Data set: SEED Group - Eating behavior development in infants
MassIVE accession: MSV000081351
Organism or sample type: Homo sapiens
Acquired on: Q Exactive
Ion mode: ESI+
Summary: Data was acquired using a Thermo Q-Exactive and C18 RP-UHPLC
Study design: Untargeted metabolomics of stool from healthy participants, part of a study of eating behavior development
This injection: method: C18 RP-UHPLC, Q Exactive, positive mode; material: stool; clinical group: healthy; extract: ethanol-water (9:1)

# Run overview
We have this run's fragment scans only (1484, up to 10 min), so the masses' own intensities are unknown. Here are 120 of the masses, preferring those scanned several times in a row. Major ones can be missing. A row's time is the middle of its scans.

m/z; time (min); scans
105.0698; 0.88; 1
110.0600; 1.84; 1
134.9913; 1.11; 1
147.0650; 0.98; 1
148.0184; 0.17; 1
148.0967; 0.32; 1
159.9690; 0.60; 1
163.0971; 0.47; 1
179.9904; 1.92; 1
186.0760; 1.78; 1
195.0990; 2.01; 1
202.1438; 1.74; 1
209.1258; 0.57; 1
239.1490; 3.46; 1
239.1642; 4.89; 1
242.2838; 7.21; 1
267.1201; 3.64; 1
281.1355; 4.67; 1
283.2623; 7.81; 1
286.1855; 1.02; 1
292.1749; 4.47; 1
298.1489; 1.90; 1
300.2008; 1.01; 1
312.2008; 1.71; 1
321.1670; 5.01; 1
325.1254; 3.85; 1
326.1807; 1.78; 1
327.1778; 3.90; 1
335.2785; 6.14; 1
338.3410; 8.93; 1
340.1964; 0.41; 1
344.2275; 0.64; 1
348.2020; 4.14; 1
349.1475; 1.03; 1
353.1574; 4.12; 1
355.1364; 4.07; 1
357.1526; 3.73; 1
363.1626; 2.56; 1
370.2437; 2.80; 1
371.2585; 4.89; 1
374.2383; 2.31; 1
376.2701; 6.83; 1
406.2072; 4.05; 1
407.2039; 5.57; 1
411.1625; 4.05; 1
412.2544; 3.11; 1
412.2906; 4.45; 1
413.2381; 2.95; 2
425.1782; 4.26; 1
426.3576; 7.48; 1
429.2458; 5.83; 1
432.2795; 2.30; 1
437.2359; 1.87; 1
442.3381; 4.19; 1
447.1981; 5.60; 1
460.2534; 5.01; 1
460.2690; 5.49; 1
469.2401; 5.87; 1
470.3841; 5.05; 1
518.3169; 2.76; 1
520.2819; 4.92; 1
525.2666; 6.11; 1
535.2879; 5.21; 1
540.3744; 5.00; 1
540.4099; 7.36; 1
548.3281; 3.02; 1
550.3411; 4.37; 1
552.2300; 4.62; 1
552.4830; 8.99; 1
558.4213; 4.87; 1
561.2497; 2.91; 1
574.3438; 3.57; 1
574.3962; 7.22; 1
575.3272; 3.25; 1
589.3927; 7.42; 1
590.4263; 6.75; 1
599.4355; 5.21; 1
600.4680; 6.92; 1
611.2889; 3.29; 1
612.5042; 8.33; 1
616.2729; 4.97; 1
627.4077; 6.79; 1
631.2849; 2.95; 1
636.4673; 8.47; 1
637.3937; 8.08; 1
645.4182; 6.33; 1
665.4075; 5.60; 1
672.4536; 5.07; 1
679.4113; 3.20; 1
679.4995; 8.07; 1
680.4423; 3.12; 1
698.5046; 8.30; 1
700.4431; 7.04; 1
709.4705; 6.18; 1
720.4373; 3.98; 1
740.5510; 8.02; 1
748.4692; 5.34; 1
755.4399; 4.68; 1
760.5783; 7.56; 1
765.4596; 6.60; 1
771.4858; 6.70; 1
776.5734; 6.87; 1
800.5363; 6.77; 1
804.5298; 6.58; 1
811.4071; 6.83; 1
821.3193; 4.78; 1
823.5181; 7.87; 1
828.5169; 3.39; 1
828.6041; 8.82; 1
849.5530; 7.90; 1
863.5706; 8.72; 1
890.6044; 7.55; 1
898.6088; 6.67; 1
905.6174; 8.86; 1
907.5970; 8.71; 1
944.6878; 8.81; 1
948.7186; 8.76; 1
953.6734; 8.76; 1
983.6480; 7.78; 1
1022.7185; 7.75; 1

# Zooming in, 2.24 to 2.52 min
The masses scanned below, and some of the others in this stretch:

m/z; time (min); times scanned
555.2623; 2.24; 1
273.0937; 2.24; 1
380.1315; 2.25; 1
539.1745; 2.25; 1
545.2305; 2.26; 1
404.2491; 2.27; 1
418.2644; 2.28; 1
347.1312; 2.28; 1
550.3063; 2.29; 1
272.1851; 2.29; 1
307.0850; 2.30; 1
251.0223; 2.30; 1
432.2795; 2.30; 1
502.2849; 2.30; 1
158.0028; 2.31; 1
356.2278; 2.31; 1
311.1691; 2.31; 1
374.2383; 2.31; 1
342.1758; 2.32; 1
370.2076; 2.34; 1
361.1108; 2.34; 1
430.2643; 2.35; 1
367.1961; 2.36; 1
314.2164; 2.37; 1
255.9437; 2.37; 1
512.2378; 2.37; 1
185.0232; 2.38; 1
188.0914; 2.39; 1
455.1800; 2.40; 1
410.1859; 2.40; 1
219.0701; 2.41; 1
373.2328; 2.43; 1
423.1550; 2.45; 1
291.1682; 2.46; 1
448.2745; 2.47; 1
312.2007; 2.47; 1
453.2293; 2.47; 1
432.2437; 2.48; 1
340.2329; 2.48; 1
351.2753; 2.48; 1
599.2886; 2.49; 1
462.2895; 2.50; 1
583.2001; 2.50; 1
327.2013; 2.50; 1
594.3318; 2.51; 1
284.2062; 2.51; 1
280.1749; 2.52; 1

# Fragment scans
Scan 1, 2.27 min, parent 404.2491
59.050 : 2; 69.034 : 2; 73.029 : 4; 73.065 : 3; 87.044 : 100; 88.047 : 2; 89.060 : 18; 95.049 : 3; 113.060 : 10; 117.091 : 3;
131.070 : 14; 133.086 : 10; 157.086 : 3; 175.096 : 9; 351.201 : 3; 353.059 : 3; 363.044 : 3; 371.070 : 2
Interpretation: Ion formula probably C16H38NO10+. This ion alone may not settle the call.
Peak assignments: 175.096 C8H15O4+; 131.070 C6H11O3+; 113.060 C6H9O2+; 89.060 C4H9O2+; 87.044 C4H7O2+; 73.029 C3H5O2+

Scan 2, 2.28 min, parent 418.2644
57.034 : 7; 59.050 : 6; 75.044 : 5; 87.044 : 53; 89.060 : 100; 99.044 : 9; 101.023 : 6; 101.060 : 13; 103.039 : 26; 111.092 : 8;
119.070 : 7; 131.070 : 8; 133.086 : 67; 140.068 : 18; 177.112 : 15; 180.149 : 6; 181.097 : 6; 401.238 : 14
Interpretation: C17H40NO10+; most likely C17H36O10 as [M+NH4]+. No structure assigned.
Peak assignments: 401.238 C17H37O10+ (NH3 lost); 177.112 C8H17O4+; 131.070 C6H11O3+; 119.070 C5H11O3+; 103.039 C4H7O3+; 101.060 C5H9O2+; 101.023 C4H5O3+; 99.044 C5H7O2+; 89.060 C4H9O2+; 87.044 C4H7O2+; 75.044 C3H7O2+; 59.050 C3H7O+; 57.034 C3H5O+

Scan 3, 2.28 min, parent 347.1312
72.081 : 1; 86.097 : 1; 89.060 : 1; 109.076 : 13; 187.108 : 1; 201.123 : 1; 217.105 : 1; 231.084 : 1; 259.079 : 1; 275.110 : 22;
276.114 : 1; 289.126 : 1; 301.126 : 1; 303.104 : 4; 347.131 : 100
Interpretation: C13H24NaO9+; most likely C13H24O9 as [M+Na]+. No structure assigned. This scan alone may not settle the call.
Peak assignments: 347.131 C13H24NaO9+ precursor; 303.104 C11H20NaO8+ (C2H4O lost); 275.110 C10H20NaO7+ (C3H4O2 lost); 217.105 C8H18NaO5+

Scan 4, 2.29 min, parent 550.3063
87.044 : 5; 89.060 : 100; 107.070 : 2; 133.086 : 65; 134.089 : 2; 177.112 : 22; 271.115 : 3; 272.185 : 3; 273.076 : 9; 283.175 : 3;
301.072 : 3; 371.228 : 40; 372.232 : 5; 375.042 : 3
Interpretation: C22H48NO14+; most likely C22H44O14 as [M+NH4]+. No structure assigned.
Peak assignments: 371.228 C16H35O9+; 273.076 C15H13O5+; 177.112 C8H17O4+; 89.060 C4H9O2+; 87.044 C4H7O2+
Ranked candidates for C22H44O14 [M+NH4]+: OCCOCCOCCOCCOCCOCCOCCOCCOC1OC(CO)C(O)C(O)C1O (in silico) 0.20; none of these 0.80

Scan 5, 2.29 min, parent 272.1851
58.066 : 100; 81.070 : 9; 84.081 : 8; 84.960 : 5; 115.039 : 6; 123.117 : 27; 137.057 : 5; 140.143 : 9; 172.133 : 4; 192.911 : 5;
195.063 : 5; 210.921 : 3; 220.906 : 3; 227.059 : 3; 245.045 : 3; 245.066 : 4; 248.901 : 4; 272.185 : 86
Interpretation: C14H26NO4+; most likely C14H25NO4 as [M+H]+. No structure assigned.
Peak assignments: 272.185 C14H26NO4+ precursor; 140.143 C9H18N+; 123.117 C9H15+; 115.039 C5H7O3+; 84.081 C5H10N+; 81.070 C6H9+; 58.066 C3H8N+
Ranked candidates for C14H25NO4 [M+H]+: COC(=O)CCC(=O)OC1CC(C)(C)NC(C)(C)C1 0.25; CC1(C)CC(OC(=O)CCCC(=O)O)CC(C)(C)N1 0.23; CC(CC(=O)OC1CC(C)(C)NC(C)(C)C1)C(=O)O 0.04; none of these 0.48

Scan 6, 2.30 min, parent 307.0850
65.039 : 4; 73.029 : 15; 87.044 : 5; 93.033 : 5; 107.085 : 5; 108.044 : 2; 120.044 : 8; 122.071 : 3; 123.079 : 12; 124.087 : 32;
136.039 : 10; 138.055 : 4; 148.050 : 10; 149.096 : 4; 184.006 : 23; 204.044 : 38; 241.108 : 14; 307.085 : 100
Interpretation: [M+H]+ of C13H14N4O3S, probably Cc1cc(C)nc(NS(=O)(=O)c2ccc(NC=O)cc2)n1.
Peak assignments: 307.085 C13H15N4O3S+ precursor; 241.108 C13H13N4O+ (H2O2S lost); 204.044 C6H10N3O3S+; 184.006 C7H6NO3S+ from *S(=O)(=O)c1ccc(NC=O)cc1; 149.096 C10H13O+; 148.050 C7H6N3O+; 138.055 C7H8NO2+; 136.039 C7H6NO2+; 124.087 C6H10N3+ from *Nc1nc(C)cc(C)n1; 123.079 C6H9N3+•; 122.071 C6H8N3+ from *Nc1nc(C)cc(C)n1; 120.044 C7H6NO+ from *c1ccc(NC=O)cc1; 108.044 C6H6NO+; 107.085 C8H11+; 93.033 C6H5O+; 87.044 C4H7O2+; 73.029 C3H5O2+; 65.039 C5H5+
Ranked candidates for C13H14N4O3S [M+H]+: Cc1cc(C)nc(NS(=O)(=O)c2ccc(NC=O)cc2)n1 0.72; none of these 0.28

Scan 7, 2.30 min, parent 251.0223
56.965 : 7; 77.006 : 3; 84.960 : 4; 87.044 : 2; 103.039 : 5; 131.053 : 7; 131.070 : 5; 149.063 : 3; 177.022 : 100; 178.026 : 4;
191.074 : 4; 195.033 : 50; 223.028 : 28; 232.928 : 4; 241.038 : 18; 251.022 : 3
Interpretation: Probably not a sample metabolite as such: calcium adduct ion, CaC10H11O5+.

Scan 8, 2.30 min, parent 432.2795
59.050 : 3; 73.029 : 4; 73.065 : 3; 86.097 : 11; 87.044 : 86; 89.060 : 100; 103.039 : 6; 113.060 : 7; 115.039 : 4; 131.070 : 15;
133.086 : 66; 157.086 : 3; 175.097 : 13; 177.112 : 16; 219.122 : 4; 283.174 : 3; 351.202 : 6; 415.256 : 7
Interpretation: [M+NH4]+ of C18H38O10, probably Nonaethylene glycol, OCCOCCOCCOCCOCCOCCOCCOCCOCCO. Class: Organooxygen compounds.
Peak assignments: 351.202 C16H31O8+; 177.112 C8H17O4+ from *CCOCCOCCOCCO; 175.097 C8H15O4+; 131.070 C6H11O3+; 113.060 C6H9O2+; 103.039 C4H7O3+; 89.060 C4H9O2+ from *CCOCCO; 87.044 C4H7O2+; 73.029 C3H5O2+
Ranked candidates for C18H38O10 [M+NH4]+: Nonaethylene glycol, OCCOCCOCCOCCOCCOCCOCCOCCOCCO 0.76; none of these 0.24

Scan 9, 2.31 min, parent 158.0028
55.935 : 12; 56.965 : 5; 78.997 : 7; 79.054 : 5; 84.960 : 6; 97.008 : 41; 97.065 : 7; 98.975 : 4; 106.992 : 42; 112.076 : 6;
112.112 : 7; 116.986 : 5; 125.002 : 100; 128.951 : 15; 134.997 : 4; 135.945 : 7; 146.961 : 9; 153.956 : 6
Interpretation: No annotation.

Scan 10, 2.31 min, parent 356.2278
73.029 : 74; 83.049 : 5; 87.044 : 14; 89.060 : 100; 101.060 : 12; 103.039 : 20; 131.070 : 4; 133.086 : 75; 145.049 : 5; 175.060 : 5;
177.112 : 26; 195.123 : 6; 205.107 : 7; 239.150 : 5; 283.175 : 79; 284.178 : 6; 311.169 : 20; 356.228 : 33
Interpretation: Ion formula C15H34NO8+; adduct and structure open. This ion alone may not settle the call.
Peak assignments: 356.228 C15H34NO8+ precursor; 283.175 C12H27O7+ (C3H7NO lost); 239.150 C10H23O6+; 195.123 C8H19O5+; 177.112 C8H17O4+; 175.060 C7H11O5+; 145.049 C6H9O4+; 131.070 C6H11O3+; 103.039 C4H7O3+; 101.060 C5H9O2+; 89.060 C4H9O2+; 87.044 C4H7O2+; 83.049 C5H7O+; 73.029 C3H5O2+

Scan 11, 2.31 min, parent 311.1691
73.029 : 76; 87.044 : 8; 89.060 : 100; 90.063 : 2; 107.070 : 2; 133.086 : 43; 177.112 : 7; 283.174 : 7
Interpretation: [M+H]+ of C13H26O8, probably O=COCCOCCOCCOCCOCCOCCO.
Peak assignments: 283.174 C12H27O7+ (CO lost); 177.112 C8H17O4+ from *CCOCCOCCOCCO; 89.060 C4H9O2+ from *CCOCCO; 87.044 C4H7O2+; 73.029 C3H5O2+
Ranked candidates for C13H26O8 [M+H]+: O=COCCOCCOCCOCCOCCOCCO 0.71; O=C(O)CCOCCOCCOCCOCCOCCO 0.03; none of these 0.26

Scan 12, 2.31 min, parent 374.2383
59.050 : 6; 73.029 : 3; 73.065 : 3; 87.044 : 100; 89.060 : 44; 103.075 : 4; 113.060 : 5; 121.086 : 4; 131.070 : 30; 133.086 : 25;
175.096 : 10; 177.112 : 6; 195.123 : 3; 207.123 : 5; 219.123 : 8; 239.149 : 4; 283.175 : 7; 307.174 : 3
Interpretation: C15H36NO9+; most likely C15H32O9 as [M+NH4]+. No structure assigned. Class: Organooxygen compounds.
Peak assignments: 283.175 C12H27O7+ (C3H9NO2 lost); 239.149 C10H23O6+; 177.112 C8H17O4+; 175.096 C8H15O4+; 131.070 C6H11O3+; 113.060 C6H9O2+; 89.060 C4H9O2+; 87.044 C4H7O2+; 59.050 C3H7O+
Ranked candidates for C15H32O9 [M+NH4]+: OCCOCCOCCOCCOCCOCCOCC(O)CO 0.16; none of these 0.84

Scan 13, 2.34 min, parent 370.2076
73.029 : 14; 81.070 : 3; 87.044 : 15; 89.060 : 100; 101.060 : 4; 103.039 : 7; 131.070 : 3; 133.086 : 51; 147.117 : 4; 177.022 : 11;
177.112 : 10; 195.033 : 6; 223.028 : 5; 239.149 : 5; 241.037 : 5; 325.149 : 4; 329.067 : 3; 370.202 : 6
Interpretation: Formula candidates: C15H32NO9+, score 0.30. Low-mass fragments fit 103.039 C4H7O3+, 89.060 C4H9O2+, 87.044 C4H7O2+, 73.029 C3H5O2+. Possible markers: 89.060 (polyethylene glycol unit).

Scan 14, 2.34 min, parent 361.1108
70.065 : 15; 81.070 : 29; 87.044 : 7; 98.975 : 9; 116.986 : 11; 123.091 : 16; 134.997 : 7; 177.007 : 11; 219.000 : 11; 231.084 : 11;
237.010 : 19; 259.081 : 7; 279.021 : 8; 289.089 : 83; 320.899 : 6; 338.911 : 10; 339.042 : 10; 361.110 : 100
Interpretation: Probably not a sample metabolite as such: calcium adduct ion, CaC13H25N2O5S+.

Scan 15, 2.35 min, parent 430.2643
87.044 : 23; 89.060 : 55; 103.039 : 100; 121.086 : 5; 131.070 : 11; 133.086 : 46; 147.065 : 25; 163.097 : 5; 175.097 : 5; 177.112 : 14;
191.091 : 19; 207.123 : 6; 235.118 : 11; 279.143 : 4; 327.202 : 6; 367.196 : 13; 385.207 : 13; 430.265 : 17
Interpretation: [M+NH4]+ of C18H36O10; best candidate, uncertain: CCOC(=O)COCCOCCOCCOCCOCCOCCOCCO. Class: Carboxylic acids and derivatives.
Peak assignments: 430.265 C18H40NO10+ precursor; 385.207 C16H33O10+ (C2H7N lost); 367.196 C16H31O9+; 327.202 C14H31O8+; 235.118 C10H19O6+; 207.123 C9H19O5+; 191.091 C8H15O5+; 177.112 C8H17O4+; 175.097 C8H15O4+; 163.097 C7H15O4+; 147.065 C6H11O4+; 131.070 C6H11O3+; 121.086 C5H13O3+; 103.039 C4H7O3+; 89.060 C4H9O2+; 87.044 C4H7O2+
Ranked candidates for C18H36O10 [M+NH4]+: CCOC(=O)COCCOCCOCCOCCOCCOCCOCCO 0.68; COC(=O)CCOCCOCCOCCOCCOCCOCCOCCO 0.05; none of these 0.27

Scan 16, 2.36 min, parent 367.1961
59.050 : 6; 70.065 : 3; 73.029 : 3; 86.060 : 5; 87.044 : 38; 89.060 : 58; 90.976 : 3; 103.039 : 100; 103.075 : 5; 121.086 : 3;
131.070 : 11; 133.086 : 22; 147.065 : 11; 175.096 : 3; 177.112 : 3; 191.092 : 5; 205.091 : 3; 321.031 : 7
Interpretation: C16H31O9+; most likely C16H30O9 as [M+H]+. No structure assigned.
Peak assignments: 191.092 C8H15O5+; 147.065 C6H11O4+; 131.070 C6H11O3+; 103.075 C5H11O2+; 103.039 C4H7O3+; 89.060 C4H9O2+; 87.044 C4H7O2+; 59.050 C3H7O+
Ranked candidates for C16H30O9 [M+H]+: O=C1COCCOCCOCCOCCOCCOCCOCCO1 (in silico) 0.17; none of these 0.83

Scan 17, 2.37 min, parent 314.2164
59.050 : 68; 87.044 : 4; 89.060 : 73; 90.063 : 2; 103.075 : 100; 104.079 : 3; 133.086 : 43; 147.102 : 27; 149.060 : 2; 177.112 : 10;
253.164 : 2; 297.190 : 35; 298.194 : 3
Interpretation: [M+NH4]+ of C13H28O7, probably hexaethylene glycol monomethyl ether, COCCOCCOCCOCCOCCOCCO.
Peak assignments: 297.190 C13H29O7+ (NH3 lost); 147.102 C7H15O3+ from *CCOCCOCCOC; 103.075 C5H11O2+ from *CCOCCOC; 89.060 C4H9O2+; 59.050 C3H7O+
Ranked candidates for C13H28O7 [M+NH4]+: hexaethylene glycol monomethyl ether, COCCOCCOCCOCCOCCOCCO 0.78; none of these 0.22

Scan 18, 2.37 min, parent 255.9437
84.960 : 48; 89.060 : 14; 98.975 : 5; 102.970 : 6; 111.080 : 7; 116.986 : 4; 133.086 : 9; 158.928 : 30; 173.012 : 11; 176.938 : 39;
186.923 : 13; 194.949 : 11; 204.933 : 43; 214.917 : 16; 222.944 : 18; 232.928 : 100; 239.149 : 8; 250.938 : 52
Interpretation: Reads as inorganic or metal-containing ion.

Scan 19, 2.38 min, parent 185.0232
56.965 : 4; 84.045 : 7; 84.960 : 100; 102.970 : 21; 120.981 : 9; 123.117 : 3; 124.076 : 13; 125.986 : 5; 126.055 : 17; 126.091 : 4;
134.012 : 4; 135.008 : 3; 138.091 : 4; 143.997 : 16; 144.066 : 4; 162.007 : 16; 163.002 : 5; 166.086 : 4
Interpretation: Probably not a sample metabolite as such: calcium adduct ion, CaC5H9N2O3+.

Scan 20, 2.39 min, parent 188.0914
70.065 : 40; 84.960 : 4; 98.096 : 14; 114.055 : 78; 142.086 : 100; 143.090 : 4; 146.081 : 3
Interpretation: C8H14NO4+; most likely C8H13NO4 as [M+H]+. No structure assigned.
Peak assignments: 142.086 C7H12NO2+ (CH2O2 lost); 114.055 C5H8NO2+ (C3H6O2 lost); 98.096 C6H12N+ (C2H2O4 lost); 70.065 C4H8N+

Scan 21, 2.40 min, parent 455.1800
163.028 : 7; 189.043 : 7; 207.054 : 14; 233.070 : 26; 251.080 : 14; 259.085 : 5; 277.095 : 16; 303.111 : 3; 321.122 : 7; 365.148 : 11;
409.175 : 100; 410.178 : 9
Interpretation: Reads as metal adduct ion.

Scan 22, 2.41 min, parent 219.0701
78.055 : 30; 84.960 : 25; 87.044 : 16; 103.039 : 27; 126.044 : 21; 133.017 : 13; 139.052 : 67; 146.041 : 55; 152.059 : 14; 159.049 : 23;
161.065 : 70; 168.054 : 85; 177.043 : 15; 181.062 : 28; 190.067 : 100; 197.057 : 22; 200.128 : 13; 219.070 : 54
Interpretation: Neutral losses: C2H4O2 to 159.049. Low-mass fragments fit 103.039 C4H7O3+, 87.044 C4H7O2+.

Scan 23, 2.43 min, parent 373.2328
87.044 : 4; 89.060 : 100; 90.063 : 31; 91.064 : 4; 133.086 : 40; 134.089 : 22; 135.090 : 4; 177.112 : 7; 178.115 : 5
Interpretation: Low-mass fragments fit 89.060 C4H9O2+. Possible markers: 89.060 (polyethylene glycol unit).

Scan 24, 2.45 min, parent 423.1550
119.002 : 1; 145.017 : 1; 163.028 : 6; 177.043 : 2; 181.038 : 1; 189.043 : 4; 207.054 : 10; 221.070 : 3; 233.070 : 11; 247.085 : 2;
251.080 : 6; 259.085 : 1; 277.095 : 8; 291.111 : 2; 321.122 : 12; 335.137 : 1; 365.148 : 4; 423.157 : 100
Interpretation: Reads as metal adduct ion.

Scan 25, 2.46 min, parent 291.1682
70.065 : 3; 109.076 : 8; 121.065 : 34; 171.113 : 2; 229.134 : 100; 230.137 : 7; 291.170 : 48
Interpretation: Low-mass fragments fit 121.065 C8H9O+, 109.076 C6H9N2+.

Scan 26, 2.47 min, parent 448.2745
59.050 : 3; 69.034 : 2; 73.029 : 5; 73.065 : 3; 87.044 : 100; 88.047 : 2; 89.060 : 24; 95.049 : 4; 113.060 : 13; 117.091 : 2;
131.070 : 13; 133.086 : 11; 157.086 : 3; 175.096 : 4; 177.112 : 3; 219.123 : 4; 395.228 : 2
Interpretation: Ion formula probably C18H42NO11+.
Peak assignments: 219.123 C10H19O5+; 175.096 C8H15O4+; 131.070 C6H11O3+; 113.060 C6H9O2+; 89.060 C4H9O2+; 87.044 C4H7O2+; 73.029 C3H5O2+

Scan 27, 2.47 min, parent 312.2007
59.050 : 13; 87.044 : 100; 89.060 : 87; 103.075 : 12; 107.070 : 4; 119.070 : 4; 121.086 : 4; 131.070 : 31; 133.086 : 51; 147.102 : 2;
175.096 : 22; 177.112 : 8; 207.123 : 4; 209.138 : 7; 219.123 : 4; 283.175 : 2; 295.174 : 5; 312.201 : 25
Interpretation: C13H30NO7+; most likely C13H26O7 as [M+NH4]+. No structure assigned.
Peak assignments: 312.201 C13H30NO7+ precursor; 295.174 C13H27O7+ (NH3 lost); 209.138 C9H21O5+; 207.123 C9H19O5+; 177.112 C8H17O4+; 131.070 C6H11O3+; 107.070 C4H11O3+; 103.075 C5H11O2+; 89.060 C4H9O2+; 87.044 C4H7O2+; 59.050 C3H7O+
Ranked candidates for C13H26O7 [M+NH4]+: COCCOCCOCCOCCOCCC(=O)OC 0.29; OCCOCCOCCOCCOCCOCC1CO1 0.04; COCCOCCOCCOCCOCCOCC=O 0.04; none of these 0.63

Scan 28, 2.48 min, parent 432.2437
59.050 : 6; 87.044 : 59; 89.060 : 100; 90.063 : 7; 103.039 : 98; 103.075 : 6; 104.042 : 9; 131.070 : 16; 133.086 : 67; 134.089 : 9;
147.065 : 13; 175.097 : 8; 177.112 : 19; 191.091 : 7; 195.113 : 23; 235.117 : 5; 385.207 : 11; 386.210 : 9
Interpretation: Ion formula probably C17H38NO11+.
Peak assignments: 385.207 C16H33O10+ (CH5NO lost); 235.117 C10H19O6+; 191.091 C8H15O5+; 177.112 C8H17O4+; 175.097 C8H15O4+; 147.065 C6H11O4+; 131.070 C6H11O3+; 103.075 C5H11O2+; 103.039 C4H7O3+; 89.060 C4H9O2+; 87.044 C4H7O2+; 59.050 C3H7O+
Ranked candidates for C17H34O11 [M+NH4]+: O=C(O)OCCOCCOCCOCCOCCOCCOCCOCCO 0.49; none of these 0.51

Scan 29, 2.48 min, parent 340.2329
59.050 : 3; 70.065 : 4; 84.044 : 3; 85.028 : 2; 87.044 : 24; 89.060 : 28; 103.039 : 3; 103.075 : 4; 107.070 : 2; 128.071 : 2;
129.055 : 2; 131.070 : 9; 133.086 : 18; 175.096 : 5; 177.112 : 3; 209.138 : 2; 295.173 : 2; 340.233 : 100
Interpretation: Ion formula C15H34NO7+; adduct and structure open. This ion alone may not settle the call.
Peak assignments: 340.233 C15H34NO7+ precursor; 209.138 C9H21O5+; 177.112 C8H17O4+; 175.096 C8H15O4+; 131.070 C6H11O3+; 129.055 C6H9O3+; 128.071 C6H10NO2+; 107.070 C4H11O3+; 103.075 C5H11O2+; 103.039 C4H7O3+; 89.060 C4H9O2+; 87.044 C4H7O2+; 85.028 C4H5O2+; 84.044 C4H6NO+; 70.065 C4H8N+; 59.050 C3H7O+

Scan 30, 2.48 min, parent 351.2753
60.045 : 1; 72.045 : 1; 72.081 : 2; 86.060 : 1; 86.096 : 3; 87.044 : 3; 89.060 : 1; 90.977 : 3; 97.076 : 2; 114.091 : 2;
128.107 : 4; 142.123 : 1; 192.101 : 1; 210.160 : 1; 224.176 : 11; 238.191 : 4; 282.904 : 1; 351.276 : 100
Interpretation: Formula candidates: C19H35N4O2+, score 0.46. Low-mass fragments fit 142.123 C8H16NO+, 128.107 C7H14NO+, 114.091 C6H12NO+, 97.076 C5H9N2+, 89.060 C4H9O2+, 87.044 C4H7O2+, 86.096 C5H12N+, 86.060 C4H8NO+, 72.081 C4H10N+, 72.045 C3H6NO+, 60.045 C2H6NO+. Possible markers: 86.096 (leucine or isoleucine immonium).

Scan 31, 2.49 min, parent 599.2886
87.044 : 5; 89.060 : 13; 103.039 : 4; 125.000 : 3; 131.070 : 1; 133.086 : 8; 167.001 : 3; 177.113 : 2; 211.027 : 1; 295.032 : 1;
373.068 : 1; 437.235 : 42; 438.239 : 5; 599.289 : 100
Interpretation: C24H48NaO15+; most likely C24H48O15 as [M+Na]+. No structure assigned. This ion alone may not settle the call.
Peak assignments: 599.289 C24H48NaO15+ precursor; 437.235 C18H38NaO10+; 177.113 C8H17O4+; 103.039 C4H7O3+; 89.060 C4H9O2+; 87.044 C4H7O2+

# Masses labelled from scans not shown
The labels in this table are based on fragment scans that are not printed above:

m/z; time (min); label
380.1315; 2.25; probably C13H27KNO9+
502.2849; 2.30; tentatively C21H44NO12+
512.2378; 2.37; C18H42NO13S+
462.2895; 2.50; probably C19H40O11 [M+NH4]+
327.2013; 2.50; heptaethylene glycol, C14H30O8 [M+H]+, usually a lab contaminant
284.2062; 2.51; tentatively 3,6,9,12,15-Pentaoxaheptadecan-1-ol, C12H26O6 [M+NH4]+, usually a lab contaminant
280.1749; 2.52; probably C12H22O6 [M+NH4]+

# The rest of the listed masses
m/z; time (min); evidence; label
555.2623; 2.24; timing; probably [M+Na]+ of the molecule that gives 550.3063 (C22H44O14)
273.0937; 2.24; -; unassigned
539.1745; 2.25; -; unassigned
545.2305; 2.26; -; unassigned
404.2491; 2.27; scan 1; tentatively C16H38NO10+
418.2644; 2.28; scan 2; probably C17H36O10 [M+NH4]+
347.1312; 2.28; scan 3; probably C13H24O9 [M+Na]+
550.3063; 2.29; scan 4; probably C22H44O14 [M+NH4]+
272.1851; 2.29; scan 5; probably C14H25NO4 [M+H]+
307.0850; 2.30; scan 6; likely Cc1cc(C)nc(NS(=O)(=O)c2ccc(NC=O)cc2)n1, C13H14N4O3S [M+H]+
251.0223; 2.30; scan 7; probably a calcium adduct ion
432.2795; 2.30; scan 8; likely Nonaethylene glycol, C18H38O10 [M+NH4]+, usually a lab contaminant
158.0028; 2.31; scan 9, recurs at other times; unassigned (perhaps background, or a peak's tail)
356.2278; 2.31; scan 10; probably C15H34NO8+, in a PEG-type series, so probably a contaminant
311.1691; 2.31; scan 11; likely O=COCCOCCOCCOCCOCCOCCO, C13H26O8 [M+H]+, usually a lab contaminant
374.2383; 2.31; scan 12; probably C15H32O9 [M+NH4]+
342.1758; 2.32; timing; probably [M+NH4]+ of the molecule that gives 347.1312 (C13H24O9)
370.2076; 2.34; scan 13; unassigned
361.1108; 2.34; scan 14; probably a calcium adduct ion
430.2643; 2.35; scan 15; tentatively CCOC(=O)COCCOCCOCCOCCOCCOCCOCCO, C18H36O10 [M+NH4]+, usually a lab contaminant
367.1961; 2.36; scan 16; probably C16H30O9 [M+H]+
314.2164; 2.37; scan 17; likely hexaethylene glycol monomethyl ether, C13H28O7 [M+NH4]+, usually a lab contaminant
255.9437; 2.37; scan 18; probably an inorganic or metal-containing ion
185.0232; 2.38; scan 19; probably a calcium adduct ion
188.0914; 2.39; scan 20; probably C8H13NO4 [M+H]+
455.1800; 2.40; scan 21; probably a metal adduct ion
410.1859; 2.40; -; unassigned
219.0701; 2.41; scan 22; unassigned
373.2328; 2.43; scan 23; unassigned
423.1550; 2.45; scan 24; probably a metal adduct ion
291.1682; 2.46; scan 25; unassigned
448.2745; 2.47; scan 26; tentatively C18H42NO11+
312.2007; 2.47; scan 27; probably C13H26O7 [M+NH4]+, in a PEG-type series, so probably a contaminant
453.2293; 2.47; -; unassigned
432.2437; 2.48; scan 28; tentatively C17H38NO11+
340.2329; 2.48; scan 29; probably C15H34NO7+
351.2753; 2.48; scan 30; unassigned
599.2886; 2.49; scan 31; probably C24H48O15 [M+Na]+
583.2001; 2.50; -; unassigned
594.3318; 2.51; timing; probably [M+NH4]+ of the molecule that gives 599.2886 (C24H48O15)

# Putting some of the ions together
- At 2.28 min, 2 masses probably come from one molecule, C13H24O9: 347.1312 [M+Na]+ and 342.1758 [M+NH4]+.
- At 2.29 min, 2 masses probably come from one molecule, C22H44O14: 550.3063 [M+NH4]+ and 555.2623 [M+Na]+.
- At 2.49 min, 2 masses probably come from one molecule, C24H48O15: 599.2886 [M+Na]+ and 594.3318 [M+NH4]+.